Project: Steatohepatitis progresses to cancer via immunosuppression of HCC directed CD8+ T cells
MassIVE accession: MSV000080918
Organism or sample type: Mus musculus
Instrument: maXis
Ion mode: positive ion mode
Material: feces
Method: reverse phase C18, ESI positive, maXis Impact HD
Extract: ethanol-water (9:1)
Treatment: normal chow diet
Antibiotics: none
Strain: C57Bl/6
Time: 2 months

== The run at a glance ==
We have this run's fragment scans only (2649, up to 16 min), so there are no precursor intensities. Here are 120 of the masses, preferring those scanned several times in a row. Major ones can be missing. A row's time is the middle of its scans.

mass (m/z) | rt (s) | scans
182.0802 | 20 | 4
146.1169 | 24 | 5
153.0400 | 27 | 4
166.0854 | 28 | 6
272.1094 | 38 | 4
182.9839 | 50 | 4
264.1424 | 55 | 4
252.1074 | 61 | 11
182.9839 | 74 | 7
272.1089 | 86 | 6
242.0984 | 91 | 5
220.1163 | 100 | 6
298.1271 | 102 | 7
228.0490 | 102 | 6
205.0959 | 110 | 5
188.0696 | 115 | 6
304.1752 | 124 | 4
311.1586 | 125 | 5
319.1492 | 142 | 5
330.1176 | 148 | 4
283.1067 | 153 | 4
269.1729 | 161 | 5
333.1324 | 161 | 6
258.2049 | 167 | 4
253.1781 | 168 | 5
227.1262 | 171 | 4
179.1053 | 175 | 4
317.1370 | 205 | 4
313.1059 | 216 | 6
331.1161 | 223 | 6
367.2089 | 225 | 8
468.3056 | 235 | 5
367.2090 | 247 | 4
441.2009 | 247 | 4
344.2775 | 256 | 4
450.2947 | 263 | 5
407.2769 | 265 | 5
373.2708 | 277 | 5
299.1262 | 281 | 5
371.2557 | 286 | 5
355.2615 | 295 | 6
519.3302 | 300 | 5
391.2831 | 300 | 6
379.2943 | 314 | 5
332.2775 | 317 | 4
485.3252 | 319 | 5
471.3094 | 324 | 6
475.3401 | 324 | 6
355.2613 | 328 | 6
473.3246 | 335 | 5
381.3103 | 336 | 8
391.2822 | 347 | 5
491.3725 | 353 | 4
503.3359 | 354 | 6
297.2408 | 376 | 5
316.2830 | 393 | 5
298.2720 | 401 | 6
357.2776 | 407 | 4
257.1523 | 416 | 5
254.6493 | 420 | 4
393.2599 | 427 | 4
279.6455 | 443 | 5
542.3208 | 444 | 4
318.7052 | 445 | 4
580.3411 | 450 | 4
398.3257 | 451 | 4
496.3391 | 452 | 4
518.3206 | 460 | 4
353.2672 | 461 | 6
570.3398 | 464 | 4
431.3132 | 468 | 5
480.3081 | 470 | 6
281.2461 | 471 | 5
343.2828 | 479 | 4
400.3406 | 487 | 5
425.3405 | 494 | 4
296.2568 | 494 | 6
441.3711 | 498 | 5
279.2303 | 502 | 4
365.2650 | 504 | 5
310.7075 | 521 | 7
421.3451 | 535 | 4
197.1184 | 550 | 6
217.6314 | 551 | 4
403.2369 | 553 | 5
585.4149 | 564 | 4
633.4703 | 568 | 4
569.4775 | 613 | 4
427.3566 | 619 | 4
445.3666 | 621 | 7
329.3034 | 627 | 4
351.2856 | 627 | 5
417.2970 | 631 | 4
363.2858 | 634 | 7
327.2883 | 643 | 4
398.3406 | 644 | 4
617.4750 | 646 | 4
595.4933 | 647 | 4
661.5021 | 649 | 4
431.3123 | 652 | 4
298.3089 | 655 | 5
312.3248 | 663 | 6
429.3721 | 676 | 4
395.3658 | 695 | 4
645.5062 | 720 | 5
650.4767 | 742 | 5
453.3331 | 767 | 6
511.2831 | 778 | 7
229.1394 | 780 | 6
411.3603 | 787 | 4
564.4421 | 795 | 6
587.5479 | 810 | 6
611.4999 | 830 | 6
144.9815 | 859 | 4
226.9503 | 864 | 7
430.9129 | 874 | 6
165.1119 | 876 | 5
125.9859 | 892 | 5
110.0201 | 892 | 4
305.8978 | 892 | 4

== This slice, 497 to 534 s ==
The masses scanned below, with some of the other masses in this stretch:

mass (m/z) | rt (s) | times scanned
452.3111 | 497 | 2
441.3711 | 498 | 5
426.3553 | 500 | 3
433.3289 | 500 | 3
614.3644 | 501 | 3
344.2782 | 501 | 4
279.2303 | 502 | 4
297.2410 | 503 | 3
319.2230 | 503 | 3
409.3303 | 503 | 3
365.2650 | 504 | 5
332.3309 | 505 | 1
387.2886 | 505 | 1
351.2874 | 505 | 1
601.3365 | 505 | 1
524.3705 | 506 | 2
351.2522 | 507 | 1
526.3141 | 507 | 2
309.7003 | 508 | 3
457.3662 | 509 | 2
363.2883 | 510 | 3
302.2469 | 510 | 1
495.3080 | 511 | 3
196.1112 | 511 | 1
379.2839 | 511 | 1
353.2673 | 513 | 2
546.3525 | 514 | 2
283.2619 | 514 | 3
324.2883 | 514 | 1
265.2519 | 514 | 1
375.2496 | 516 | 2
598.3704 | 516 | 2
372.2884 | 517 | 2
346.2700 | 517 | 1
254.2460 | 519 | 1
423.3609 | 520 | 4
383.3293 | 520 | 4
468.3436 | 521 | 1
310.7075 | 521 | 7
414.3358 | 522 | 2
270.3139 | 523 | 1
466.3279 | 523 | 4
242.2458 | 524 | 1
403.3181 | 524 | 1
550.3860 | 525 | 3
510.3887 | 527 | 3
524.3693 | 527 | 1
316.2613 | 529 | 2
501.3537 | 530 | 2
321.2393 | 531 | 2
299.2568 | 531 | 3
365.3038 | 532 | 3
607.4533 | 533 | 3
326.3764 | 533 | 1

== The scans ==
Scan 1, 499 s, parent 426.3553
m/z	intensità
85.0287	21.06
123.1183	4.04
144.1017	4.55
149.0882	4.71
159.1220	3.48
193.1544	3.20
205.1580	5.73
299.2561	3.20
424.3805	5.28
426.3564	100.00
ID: Fragments are those of a acylcarnitine. Mass fits CAR 18:1, C25H47NO4, as [M+H]+. Double-bond position and branching are not determined.
Peak formulas, by exact mass: 426.3564 C25H48NO4+ (precursor) | 299.2561 C18H35O3+ | 205.1580 C14H21O+ | 144.1017 C7H14NO2+ | 85.0287 C4H5O2+

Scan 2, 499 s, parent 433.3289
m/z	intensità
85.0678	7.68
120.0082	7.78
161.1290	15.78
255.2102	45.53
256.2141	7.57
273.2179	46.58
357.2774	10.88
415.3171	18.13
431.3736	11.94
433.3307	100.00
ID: Ion formula C27H45O4+; adduct and structure open.
Possible structures for C27H44O4 [M+H]+ (probability): CC1COC(C2(O)OC3CC4C5CCC6CC(O)CCC6(C)C5CCC4(C)C3C2C)C1 0.15 | CC1COC2(OC3CC4C5CCC6CC(O)CCC6(C)C5CCC4(C)C3C2C)C1CO 0.09 | CC1COC2(OC3CC4C5CCC6CC(O)CCC6(C)C5CCC4(C)C3C2C)C(O)C1 0.08 | Barbourgenin, CC1C2C(CC3C4CCC5CC(O)CCC5(C)C4CCC32C)OC12CCC(CO)CO2 0.07 | something else 0.61
Peak formulas, by exact mass: 433.3307 C27H45O4+ (precursor) | 415.3171 C27H43O3+ | 357.2774 C24H37O2+ | 273.2179 C19H29O+ | 255.2102 C19H27+

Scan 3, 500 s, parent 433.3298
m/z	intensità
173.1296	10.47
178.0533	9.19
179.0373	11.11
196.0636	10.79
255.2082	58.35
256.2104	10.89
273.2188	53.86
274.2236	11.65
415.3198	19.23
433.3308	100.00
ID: Ion formula C27H45O4+; adduct and structure open.
Possible structures for C27H44O4 [M+H]+ (probability): CC1COC(C2(O)OC3CC4C5CCC6CC(O)CCC6(C)C5CCC4(C)C3C2C)C1 0.14 | CC1COC2(OC3CC4C5CCC6CC(O)CCC6(C)C5CCC4(C)C3C2C)C(O)C1 0.06 | CC1COC2(OC3CC4C5CCC6CC(O)CCC6(C)C5CCC4(C)C3C2C)C1CO 0.05 | Barbourgenin, CC1C2C(CC3C4CCC5CC(O)CCC5(C)C4CCC32C)OC12CCC(CO)CO2 0.05 | something else 0.70
Peak formulas, by exact mass: 433.3308 C27H45O4+ (precursor) | 415.3198 C27H43O3+ | 273.2188 C19H29O+ | 255.2082 C19H27+

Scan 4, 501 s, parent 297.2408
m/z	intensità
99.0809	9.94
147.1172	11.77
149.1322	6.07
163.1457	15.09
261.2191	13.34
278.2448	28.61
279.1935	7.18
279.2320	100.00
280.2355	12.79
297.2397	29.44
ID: Likely formula C18H32O3 ([M+H]+, ion C18H33O3+).
Peak formulas, by exact mass: 297.2397 C18H33O3+ (precursor) | 279.2320 C18H31O2+ | 261.2191 C18H29O+ | 149.1322 C11H17+ | 147.1172 C11H15+ | 99.0809 C6H11O+

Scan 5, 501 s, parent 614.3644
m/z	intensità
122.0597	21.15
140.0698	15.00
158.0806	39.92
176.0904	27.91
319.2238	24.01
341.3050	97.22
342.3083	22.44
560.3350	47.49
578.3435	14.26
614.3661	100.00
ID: Precursor loses 2 H2O to 578.3435, 3 H2O to 560.3350. Formula candidates: C33H53NNaO8+, score 0.31. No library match.

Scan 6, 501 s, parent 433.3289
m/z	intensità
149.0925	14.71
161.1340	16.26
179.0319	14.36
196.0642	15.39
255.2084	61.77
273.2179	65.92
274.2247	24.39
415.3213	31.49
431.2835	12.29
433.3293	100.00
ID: Ion formula C27H45O4+; adduct and structure open.
Possible structures for C27H44O4 [M+H]+ (probability): CC1COC(C2(O)OC3CC4C5CCC6CC(O)CCC6(C)C5CCC4(C)C3C2C)C1 0.14 | CC1COC2(OC3CC4C5CCC6CC(O)CCC6(C)C5CCC4(C)C3C2C)C1CO 0.09 | CC1COC2(OC3CC4C5CCC6CC(O)CCC6(C)C5CCC4(C)C3C2C)C(O)C1 0.05 | Barbourgenin, CC1C2C(CC3C4CCC5CC(O)CCC5(C)C4CCC32C)OC12CCC(CO)CO2 0.05 | something else 0.67
Peak formulas, by exact mass: 433.3293 C27H45O4+ (precursor) | 415.3213 C27H43O3+ | 273.2179 C19H29O+ | 255.2084 C19H27+ | 179.0319 C9H7O4+

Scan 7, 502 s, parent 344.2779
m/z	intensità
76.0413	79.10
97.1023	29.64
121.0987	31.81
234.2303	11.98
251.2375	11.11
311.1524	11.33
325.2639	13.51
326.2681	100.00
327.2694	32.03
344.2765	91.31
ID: Ion formula C19H38NO4+; adduct and structure open.

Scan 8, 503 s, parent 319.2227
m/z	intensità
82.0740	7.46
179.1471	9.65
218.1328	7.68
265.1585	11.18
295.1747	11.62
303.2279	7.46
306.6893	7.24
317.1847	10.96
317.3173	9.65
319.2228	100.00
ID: Comes out with scan 4, and together they fit one molecule, C18H32O3, as [M+H]+ there and [M+Na]+ here. Without that clue: Tentative composition C20H31O3+. A better scan would help confirm this.

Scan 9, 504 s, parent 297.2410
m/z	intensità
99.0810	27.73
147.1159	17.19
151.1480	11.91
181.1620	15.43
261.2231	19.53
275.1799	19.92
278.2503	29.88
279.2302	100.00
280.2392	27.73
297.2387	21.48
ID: Ion formula C18H33O3+; adduct and structure open.
Peak formulas, by exact mass: 297.2387 C18H33O3+ (precursor) | 279.2302 C18H31O2+ | 151.1480 C11H19+ | 147.1159 C11H15+ | 99.0810 C6H11O+

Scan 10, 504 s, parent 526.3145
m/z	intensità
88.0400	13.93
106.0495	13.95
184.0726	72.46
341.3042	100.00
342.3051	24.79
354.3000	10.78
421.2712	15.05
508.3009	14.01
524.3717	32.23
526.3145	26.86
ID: Tentatively the lipid LPS 18:0 (C24H48NO9P, [M+H]+).
Peak formulas, by exact mass: 526.3145 C24H49NO9P+ (precursor) | 508.3009 C24H47NO8P+ | 421.2712 C21H42O6P+ | 354.3000 C21H40NO3+ | 341.3042 C21H41O3+ | 184.0726 C5H15NO4P+ | 106.0495 C3H8NO3+ | 88.0400 C3H6NO2+

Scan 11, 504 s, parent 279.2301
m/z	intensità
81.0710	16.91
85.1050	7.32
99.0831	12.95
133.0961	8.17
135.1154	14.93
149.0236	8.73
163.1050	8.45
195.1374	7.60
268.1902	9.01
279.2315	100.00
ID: Formula: undetermined. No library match.

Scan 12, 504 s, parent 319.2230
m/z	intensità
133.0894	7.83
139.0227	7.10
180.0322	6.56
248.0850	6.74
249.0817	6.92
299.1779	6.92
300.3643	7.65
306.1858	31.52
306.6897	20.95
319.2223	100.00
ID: Elutes with scan 4, and the two masses fit one molecule, C18H32O3, as [M+H]+ there and [M+Na]+ here. From this scan alone: Tentative composition C20H31O3+. A better scan would help confirm this.

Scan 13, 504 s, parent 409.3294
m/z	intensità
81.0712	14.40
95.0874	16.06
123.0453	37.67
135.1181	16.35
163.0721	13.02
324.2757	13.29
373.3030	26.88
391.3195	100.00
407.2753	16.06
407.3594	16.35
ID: Appears at about the same time as scan 1, and together they fit one molecule, C25H47NO4, as [M+H]+ there and [M+H-NH3]+ here. So this ion is probably C25H45O4+.

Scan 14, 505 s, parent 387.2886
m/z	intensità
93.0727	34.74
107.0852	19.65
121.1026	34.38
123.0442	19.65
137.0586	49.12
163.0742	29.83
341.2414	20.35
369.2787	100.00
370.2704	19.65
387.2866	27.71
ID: Tentative composition C25H39O3+.

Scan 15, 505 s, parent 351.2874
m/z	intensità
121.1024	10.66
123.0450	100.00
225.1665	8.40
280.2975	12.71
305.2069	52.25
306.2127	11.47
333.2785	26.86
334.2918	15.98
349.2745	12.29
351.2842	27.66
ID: Tentative composition C22H39O3+.
Peak formulas, by exact mass: 351.2842 C22H39O3+ (precursor) | 333.2785 C22H37O2+ | 123.0450 C7H7O2+

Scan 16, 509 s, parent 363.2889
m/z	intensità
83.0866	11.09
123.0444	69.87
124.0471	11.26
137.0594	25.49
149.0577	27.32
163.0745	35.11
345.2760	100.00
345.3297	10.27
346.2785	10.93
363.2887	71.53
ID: Likely formula C23H38O3 ([M+H]+, ion C23H39O3+).
Possible structures for C23H38O3 [M+H]+ (probability): 2-[(Z,2R)-2-hydroxyheptadec-8-enyl]benzene-1,4-diol, CCCCCCCCC=CCCCCCC(O)Cc1cc(O)ccc1O 0.08 | Hansfordiol E, CC(O)CCCCCCC=CCCCCCCCc1cc(O)cc(O)c1 0.05 | something else 0.87
Peak formulas, by exact mass: 363.2887 C23H39O3+ (precursor) | 345.2760 C23H37O2+ | 163.0745 C10H11O2+ | 149.0577 C9H9O2+ | 137.0594 C8H9O2+ | 123.0444 C7H7O2+ | 83.0866 C6H11+

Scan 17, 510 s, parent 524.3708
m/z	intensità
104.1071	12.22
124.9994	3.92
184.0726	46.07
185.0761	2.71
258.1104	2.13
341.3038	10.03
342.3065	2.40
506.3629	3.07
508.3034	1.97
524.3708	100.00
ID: Lipid: LPC 18:0 (C26H54NO7P, [M+H]+).
Peak formulas, by exact mass: 524.3708 C26H55NO7P+ (precursor) | 506.3629 C26H53NO6P+ | 341.3038 C21H41O3+ | 184.0726 C5H15NO4P+ | 124.9994 C2H6O4P+ | 104.1071 C5H14NO+

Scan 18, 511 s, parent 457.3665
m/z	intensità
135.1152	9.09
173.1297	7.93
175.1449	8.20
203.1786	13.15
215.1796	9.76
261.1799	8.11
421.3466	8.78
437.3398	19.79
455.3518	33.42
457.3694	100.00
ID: Ion formula C30H49O3+; adduct and structure open.
Possible structures for C30H48O3 [M+H]+ (probability): Oleanolic acid, CC1(C)CCC2(C(=O)O)CCC3(C)C(=CCC4C5(C)CCC(O)C(C)(C)C5CCC43C)C2C1 0.10 | something else 0.90
Peak formulas, by exact mass: 457.3694 C30H49O3+ (precursor) | 421.3466 C30H45O+ | 215.1796 C16H23+ | 203.1786 C15H23+ | 135.1152 C10H15+

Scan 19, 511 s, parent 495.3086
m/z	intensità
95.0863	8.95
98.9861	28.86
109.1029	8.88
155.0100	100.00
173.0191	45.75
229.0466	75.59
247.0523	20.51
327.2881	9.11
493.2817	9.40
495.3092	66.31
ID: Probably LPG O-18:2, C24H47O8P, as [M+H]+.
Peak formulas, by exact mass: 495.3092 C24H48O8P+ (precursor) | 327.2881 C20H39O3+ | 173.0191 C3H10O6P+ | 155.0100 C3H8O5P+ | 95.0863 C7H11+

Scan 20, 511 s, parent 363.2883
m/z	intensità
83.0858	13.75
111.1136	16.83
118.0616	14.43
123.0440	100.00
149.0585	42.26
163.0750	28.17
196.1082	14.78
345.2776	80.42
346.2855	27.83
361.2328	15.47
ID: Tentative composition C23H39O3+.
Possible structures for C23H38O3 [M+H]+ (probability): 2-[(Z,2R)-2-hydroxyheptadec-8-enyl]benzene-1,4-diol, CCCCCCCCC=CCCCCCC(O)Cc1cc(O)ccc1O 0.14 | 5-[(Z,11S)-11-hydroxyheptadec-8-enyl]benzene-1,3-diol, CCCCCCC(O)CC=CCCCCCCCc1cc(O)cc(O)c1 0.09 | 6-hydroxyhexadecyl benzoate, CCCCCCCCCCC(O)CCCCCOC(=O)c1ccccc1 0.09 | Hansfordiol E, CC(O)CCCCCCC=CCCCCCCCc1cc(O)cc(O)c1 0.06 | Hansfordiol G, CCC(O)CCCCCC=CCCCCCCCc1cc(O)cc(O)c1 0.06 | something else 0.56
Peak formulas, by exact mass: 345.2776 C23H37O2+ | 163.0750 C10H11O2+ | 149.0585 C9H9O2+ | 123.0440 C7H7O2+ | 83.0858 C6H11+

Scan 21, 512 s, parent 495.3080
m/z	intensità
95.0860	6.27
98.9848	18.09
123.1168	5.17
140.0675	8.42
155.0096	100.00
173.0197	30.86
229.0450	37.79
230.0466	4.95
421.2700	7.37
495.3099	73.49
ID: Probably LPG O-18:2, C24H47O8P, as [M+H]+.
Peak formulas, by exact mass: 495.3099 C24H48O8P+ (precursor) | 421.2700 C21H42O6P+ | 229.0450 C6H14O7P+ | 173.0197 C3H10O6P+ | 155.0096 C3H8O5P+ | 123.1168 C9H15+ | 98.9848 H4O4P+ | 95.0860 C7H11+

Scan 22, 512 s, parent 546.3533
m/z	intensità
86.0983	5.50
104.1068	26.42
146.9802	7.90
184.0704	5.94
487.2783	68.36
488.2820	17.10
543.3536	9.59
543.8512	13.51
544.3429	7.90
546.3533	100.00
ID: C26H54NO7P, [M+Na]+: LPC 18:0 or an isomer (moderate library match). Belongs to lysophosphatidylcholine.
Peak formulas, by exact mass: 546.3533 C26H54NNaO7P+ (precursor) | 487.2783 C23H45NaO7P+ | 146.9802 C2H5NaO4P+ | 104.1068 C5H14NO+

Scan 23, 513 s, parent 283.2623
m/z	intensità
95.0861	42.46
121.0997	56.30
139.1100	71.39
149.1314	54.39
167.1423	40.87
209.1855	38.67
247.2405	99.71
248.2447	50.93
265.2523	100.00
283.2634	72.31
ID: Ion formula C18H35O2+; adduct and structure open. Likely class: Fatty Acyls.
Peak formulas, by exact mass: 283.2634 C18H35O2+ (precursor) | 265.2523 C18H33O+ | 247.2405 C18H31+ | 167.1423 C11H19O+ | 149.1314 C11H17+ | 139.1100 C9H15O+ | 121.0997 C9H13+ | 95.0861 C7H11+

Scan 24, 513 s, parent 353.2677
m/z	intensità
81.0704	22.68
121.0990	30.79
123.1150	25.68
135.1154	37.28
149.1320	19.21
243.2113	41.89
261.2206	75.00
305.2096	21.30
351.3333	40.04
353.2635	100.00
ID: Probably MG 18:3, C21H36O4, as [M+H]+.
Peak formulas, by exact mass: 353.2635 C21H37O4+ (precursor) | 305.2096 C19H29O3+ | 261.2206 C18H29O+ | 243.2113 C18H27+ | 149.1320 C11H17+ | 135.1154 C10H15+ | 123.1150 C9H15+ | 121.0990 C9H13+ | 81.0704 C6H9+

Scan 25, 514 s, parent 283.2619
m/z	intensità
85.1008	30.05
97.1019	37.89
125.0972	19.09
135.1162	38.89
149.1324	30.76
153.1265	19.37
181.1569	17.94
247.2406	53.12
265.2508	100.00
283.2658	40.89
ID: Ion formula C18H35O2+; adduct and structure open.
Peak formulas, by exact mass: 265.2508 C18H33O+ | 247.2406 C18H31+ | 181.1569 C12H21O+ | 153.1265 C10H17O+ | 149.1324 C11H17+ | 135.1162 C10H15+ | 97.1019 C7H13+ | 85.1008 C6H13+

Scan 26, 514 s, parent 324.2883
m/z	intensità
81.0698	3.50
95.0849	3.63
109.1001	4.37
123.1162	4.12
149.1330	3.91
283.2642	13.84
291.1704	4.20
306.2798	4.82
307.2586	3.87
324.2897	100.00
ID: Ion formula C20H38NO2+; adduct and structure open.
Peak formulas, by exact mass: 324.2897 C20H38NO2+ (precursor) | 307.2586 C20H35O2+ | 306.2798 C20H36NO+ | 283.2642 C18H35O2+ | 149.1330 C11H17+ | 123.1162 C9H15+ | 109.1001 C8H13+ | 95.0849 C7H11+ | 81.0698 C6H9+

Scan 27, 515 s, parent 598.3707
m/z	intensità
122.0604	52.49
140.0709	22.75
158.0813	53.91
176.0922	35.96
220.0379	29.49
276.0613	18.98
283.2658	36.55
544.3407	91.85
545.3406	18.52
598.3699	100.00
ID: Precursor loses 3 H2O to 544.3407. Formula candidates: C35H52NO7+, score 0.23. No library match.

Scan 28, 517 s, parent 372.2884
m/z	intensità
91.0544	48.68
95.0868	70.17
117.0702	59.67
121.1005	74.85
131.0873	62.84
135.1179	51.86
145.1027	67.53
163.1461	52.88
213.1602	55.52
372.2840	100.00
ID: Tentative composition C24H38NO2+.
Peak formulas, by exact mass: 372.2840 C24H38NO2+ (precursor) | 163.1461 C12H19+ | 121.1005 C9H13+ | 117.0702 C9H9+ | 91.0544 C7H7+

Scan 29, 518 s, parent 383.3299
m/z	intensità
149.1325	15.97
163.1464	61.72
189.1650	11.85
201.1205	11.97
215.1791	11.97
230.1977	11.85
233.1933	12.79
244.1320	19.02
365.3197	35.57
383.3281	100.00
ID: Ion formula C27H43O+; adduct and structure open.
Peak formulas, by exact mass: 365.3197 C27H41+ | 215.1791 C16H23+ | 163.1464 C12H19+ | 149.1325 C11H17+

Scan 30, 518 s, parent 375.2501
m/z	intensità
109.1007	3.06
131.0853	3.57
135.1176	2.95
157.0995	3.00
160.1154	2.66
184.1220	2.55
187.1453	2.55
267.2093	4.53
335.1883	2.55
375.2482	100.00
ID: Elutes with scan 24, and together they fit one molecule, C21H36O4, as [M+H]+ there and [M+Na]+ here. So this ion is probably C21H36NaO4+.
Peak formulas, by exact mass: 375.2482 C21H36NaO4+ (precursor) | 135.1176 C10H15+ | 131.0853 C10H11+ | 109.1007 C8H13+

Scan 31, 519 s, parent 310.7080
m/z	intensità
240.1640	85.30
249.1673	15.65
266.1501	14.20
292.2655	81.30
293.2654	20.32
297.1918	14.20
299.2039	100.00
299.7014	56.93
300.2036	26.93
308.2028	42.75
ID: Formula: undetermined. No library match.

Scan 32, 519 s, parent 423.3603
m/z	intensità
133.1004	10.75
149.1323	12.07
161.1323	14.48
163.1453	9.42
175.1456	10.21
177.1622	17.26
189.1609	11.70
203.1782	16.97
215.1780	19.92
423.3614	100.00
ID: Ion formula C30H47O+; adduct and structure open.
Peak formulas, by exact mass: 423.3614 C30H47O+ (precursor) | 215.1780 C16H23+ | 203.1782 C15H23+ | 177.1622 C13H21+ | 175.1456 C13H19+ | 161.1323 C12H17+ | 149.1323 C11H17+ | 133.1004 C10H13+

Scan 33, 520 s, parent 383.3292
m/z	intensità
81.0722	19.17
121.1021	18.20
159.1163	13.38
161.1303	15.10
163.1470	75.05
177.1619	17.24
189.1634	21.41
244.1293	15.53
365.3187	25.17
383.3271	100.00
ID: Ion formula C27H43O+; adduct and structure open.
Peak formulas, by exact mass: 383.3271 C27H43O+ (precursor) | 365.3187 C27H41+ | 189.1634 C14H21+ | 177.1619 C13H21+ | 163.1470 C12H19+ | 161.1303 C12H17+ | 159.1163 C12H15+ | 121.1021 C9H13+

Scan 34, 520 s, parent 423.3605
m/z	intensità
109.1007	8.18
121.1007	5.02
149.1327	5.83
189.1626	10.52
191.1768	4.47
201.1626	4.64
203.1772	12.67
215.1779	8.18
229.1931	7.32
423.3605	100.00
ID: Ion formula C30H47O+; adduct and structure open.
Possible structures (probability): soyasapogenol B, CC1(C)CC(O)C2(C)CCC3(C)C(=CCC4C5(C)CCC(O)C(C)(CO)C5CCC43C)C2C1 as [M+H-2H2O]+ 0.16 | betulone, C=C(C)C1CCC2(CO)CCC3(C)C(CCC4C5(C)CCC(=O)C(C)(C)C5CCC43C)C12 as [M+H-H2O]+ 0.04 | Soyaspongenol C, CC1(C)C=CC2(C)CCC3(C)C(=CCC4C5(C)CCC(O)C(C)(CO)C5CCC43C)C2C1 as [M+H-H2O]+ 0.04 | something else 0.76
Peak formulas, by exact mass: 423.3605 C30H47O+ (precursor) | 229.1931 C17H25+ | 215.1779 C16H23+ | 203.1772 C15H23+ | 201.1626 C15H21+ | 191.1768 C14H23+ | 189.1626 C14H21+ | 149.1327 C11H17+ | 121.1007 C9H13+ | 109.1007 C8H13+

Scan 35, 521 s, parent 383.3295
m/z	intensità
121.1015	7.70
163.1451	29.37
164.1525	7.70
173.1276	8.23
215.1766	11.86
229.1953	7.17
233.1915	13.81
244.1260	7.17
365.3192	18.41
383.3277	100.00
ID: Tentative composition C27H43O+.

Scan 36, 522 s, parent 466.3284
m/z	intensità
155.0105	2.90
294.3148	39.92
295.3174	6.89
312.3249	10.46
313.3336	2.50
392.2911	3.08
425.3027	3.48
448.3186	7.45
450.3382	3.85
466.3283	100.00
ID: Likely formula C23H48NO6P ([M+H]+, ion C23H49NO6P+). Likely class: Glycerophospholipids.
Possible structures for C23H48NO6P [M+H]+ (probability): CCCCCCCCC=CCCCCCCCCNCCOP(=O)(O)OCC(O)CO (in silico) 0.09 | something else 0.91
Peak formulas, by exact mass: 466.3283 C23H49NO6P+ (precursor) | 448.3186 C23H47NO5P+ | 425.3027 C21H46O6P+ | 392.2911 C20H43NO4P+ | 312.3249 C20H42NO+ | 294.3148 C20H40N+

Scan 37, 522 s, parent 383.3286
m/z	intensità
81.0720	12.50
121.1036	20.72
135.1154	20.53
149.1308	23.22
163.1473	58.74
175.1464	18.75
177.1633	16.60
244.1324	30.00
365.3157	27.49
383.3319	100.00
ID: Ion formula C27H43O+; adduct and structure open.
Peak formulas, by exact mass: 383.3319 C27H43O+ (precursor) | 365.3157 C27H41+ | 177.1633 C13H21+ | 175.1464 C13H19+ | 163.1473 C12H19+ | 149.1308 C11H17+ | 135.1154 C10H15+

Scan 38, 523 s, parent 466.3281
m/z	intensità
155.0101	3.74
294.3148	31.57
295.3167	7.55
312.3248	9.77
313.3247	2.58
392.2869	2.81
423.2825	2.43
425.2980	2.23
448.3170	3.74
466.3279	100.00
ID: Likely formula C23H48NO6P ([M+H]+, ion C23H49NO6P+). Likely class: Glycerophospholipids.
Possible structures for C23H48NO6P [M+H]+ (probability): CCCCCCCCC=CCCCCCCCCNCCOP(=O)(O)OCC(O)CO (in silico) 0.09 | something else 0.91
Peak formulas, by exact mass: 466.3279 C23H49NO6P+ (precursor) | 448.3170 C23H47NO5P+ | 425.2980 C21H46O6P+ | 423.2825 C21H44O6P+ | 392.2869 C20H43NO4P+ | 312.3248 C20H42NO+ | 294.3148 C20H40N+ | 155.0101 C3H8O5P+

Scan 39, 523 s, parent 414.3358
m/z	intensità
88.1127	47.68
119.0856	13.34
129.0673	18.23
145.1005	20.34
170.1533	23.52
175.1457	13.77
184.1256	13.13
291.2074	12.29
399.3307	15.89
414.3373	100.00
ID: Tentative composition C27H44NO2+. A better scan would help confirm this.
Peak formulas, by exact mass: 414.3373 C27H44NO2+ (precursor) | 175.1457 C13H19+ | 170.1533 C10H20NO+ | 145.1005 C11H13+ | 119.0856 C9H11+ | 88.1127 C5H14N+

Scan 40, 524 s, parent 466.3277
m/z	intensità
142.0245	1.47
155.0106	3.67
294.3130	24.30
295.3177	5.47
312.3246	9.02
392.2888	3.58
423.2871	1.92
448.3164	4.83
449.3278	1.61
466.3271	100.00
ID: Likely formula C23H48NO6P ([M+H]+, ion C23H49NO6P+). Likely class: Glycerophospholipids.
Possible structures for C23H48NO6P [M+H]+ (probability): CCCCCCCCC=CCCCCCCCCNCCOP(=O)(O)OCC(O)CO (in silico) 0.09 | something else 0.91
Peak formulas, by exact mass: 466.3271 C23H49NO6P+ (precursor) | 448.3164 C23H47NO5P+ | 423.2871 C21H44O6P+ | 392.2888 C20H43NO4P+ | 312.3246 C20H42NO+ | 294.3130 C20H40N+ | 142.0245 C2H9NO4P+

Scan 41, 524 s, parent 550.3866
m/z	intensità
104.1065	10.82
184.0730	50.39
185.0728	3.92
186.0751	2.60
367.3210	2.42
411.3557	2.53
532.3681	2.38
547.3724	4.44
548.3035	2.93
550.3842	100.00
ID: [M+H]+ of LPC 20:1, C28H56NO7P (rule-based lipid annotation). The chain is known only by its carbons and double bonds.
Peak formulas, by exact mass: 550.3842 C28H57NO7P+ (precursor) | 367.3210 C23H43O3+ | 104.1065 C5H14NO+

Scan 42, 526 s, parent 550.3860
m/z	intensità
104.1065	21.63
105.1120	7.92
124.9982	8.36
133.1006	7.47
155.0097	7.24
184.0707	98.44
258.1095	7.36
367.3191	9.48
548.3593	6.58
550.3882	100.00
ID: Level 3: LPC 20:1 | C28H56NO7P | [M+H]+.
Peak formulas, by exact mass: 550.3882 C28H57NO7P+ (precursor) | 367.3191 C23H43O3+ | 184.0707 C5H15NO4P+ | 155.0097 C3H8O5P+ | 133.1006 C10H13+ | 124.9982 C2H6O4P+ | 104.1065 C5H14NO+

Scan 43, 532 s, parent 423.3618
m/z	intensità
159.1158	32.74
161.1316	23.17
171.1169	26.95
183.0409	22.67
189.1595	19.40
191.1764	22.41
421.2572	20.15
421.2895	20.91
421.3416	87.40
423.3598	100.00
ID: Ion formula C30H47O+; adduct and structure open. A better scan would help confirm this. Much of the strong signal is not assigned to this ion.

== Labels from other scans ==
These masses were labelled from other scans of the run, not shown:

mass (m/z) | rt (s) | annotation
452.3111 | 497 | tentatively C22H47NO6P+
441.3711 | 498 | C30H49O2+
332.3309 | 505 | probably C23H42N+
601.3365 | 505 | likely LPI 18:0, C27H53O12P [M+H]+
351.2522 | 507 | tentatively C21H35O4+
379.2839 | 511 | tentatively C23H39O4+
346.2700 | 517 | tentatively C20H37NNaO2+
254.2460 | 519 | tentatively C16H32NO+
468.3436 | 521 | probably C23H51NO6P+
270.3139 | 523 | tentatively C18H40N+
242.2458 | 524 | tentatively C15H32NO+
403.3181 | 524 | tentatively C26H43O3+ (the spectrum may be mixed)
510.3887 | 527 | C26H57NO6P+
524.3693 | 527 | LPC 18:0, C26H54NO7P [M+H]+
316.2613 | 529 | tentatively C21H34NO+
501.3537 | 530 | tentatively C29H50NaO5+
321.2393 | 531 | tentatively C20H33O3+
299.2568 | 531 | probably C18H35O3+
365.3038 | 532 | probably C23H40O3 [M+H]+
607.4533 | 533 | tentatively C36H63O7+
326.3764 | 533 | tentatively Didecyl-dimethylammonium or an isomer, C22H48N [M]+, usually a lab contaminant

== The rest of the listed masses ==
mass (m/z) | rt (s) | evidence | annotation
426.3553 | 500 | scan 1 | CAR 18:1, C25H47NO4 [M+H]+
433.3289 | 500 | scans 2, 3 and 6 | C27H45O4+
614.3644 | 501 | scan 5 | unknown
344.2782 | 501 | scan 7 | probably C19H38NO4+
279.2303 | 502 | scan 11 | unknown
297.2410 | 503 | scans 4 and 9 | probably C18H32O3 [M+H]+
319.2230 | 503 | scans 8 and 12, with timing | tentatively C20H31O3+, though it may just be [M+Na]+ of the molecule that gives 297.2410 (C18H32O3)
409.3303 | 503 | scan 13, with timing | probably [M+H-NH3]+ of the molecule that gives 426.3553 (CAR 18:1)
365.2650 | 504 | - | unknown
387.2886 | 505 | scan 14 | tentatively C25H39O3+
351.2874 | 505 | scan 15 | tentatively C22H39O3+
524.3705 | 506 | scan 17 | LPC 18:0, C26H54NO7P [M+H]+
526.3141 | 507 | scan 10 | tentatively LPS 18:0, C24H48NO9P [M+H]+
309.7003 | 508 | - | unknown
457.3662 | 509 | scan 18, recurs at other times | C30H49O3+ (perhaps background, or a peak's tail)
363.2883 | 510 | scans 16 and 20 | probably C23H38O3 [M+H]+
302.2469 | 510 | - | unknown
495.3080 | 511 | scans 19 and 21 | likely LPG O-18:2, C24H47O8P [M+H]+
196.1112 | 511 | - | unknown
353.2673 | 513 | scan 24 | likely MG 18:3, C21H36O4 [M+H]+
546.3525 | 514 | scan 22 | tentatively LPC 18:0 or an isomer, C26H54NO7P [M+Na]+
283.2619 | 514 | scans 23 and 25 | C18H35O2+
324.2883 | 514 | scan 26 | C20H38NO2+
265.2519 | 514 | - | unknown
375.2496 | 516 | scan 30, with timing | probably [M+Na]+ of the molecule that gives 353.2673 (likely MG 18:3)
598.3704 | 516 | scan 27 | unknown
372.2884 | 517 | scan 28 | tentatively C24H38NO2+
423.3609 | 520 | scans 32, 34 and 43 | C30H47O+
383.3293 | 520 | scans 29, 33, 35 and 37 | C27H43O+
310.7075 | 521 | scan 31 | unknown
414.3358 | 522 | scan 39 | tentatively C27H44NO2+
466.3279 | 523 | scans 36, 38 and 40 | probably C23H48NO6P [M+H]+
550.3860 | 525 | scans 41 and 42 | LPC 20:1, C28H56NO7P [M+H]+

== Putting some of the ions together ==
- At 500 s, 2 masses probably come from one molecule, CAR 18:1 (C25H47NO4): 426.3553 [M+H]+ and 409.3303 [M+H-NH3]+.
- At 513 s, 2 masses probably come from one molecule, likely MG 18:3 (C21H36O4): 353.2673 [M+H]+ and 375.2496 [M+Na]+.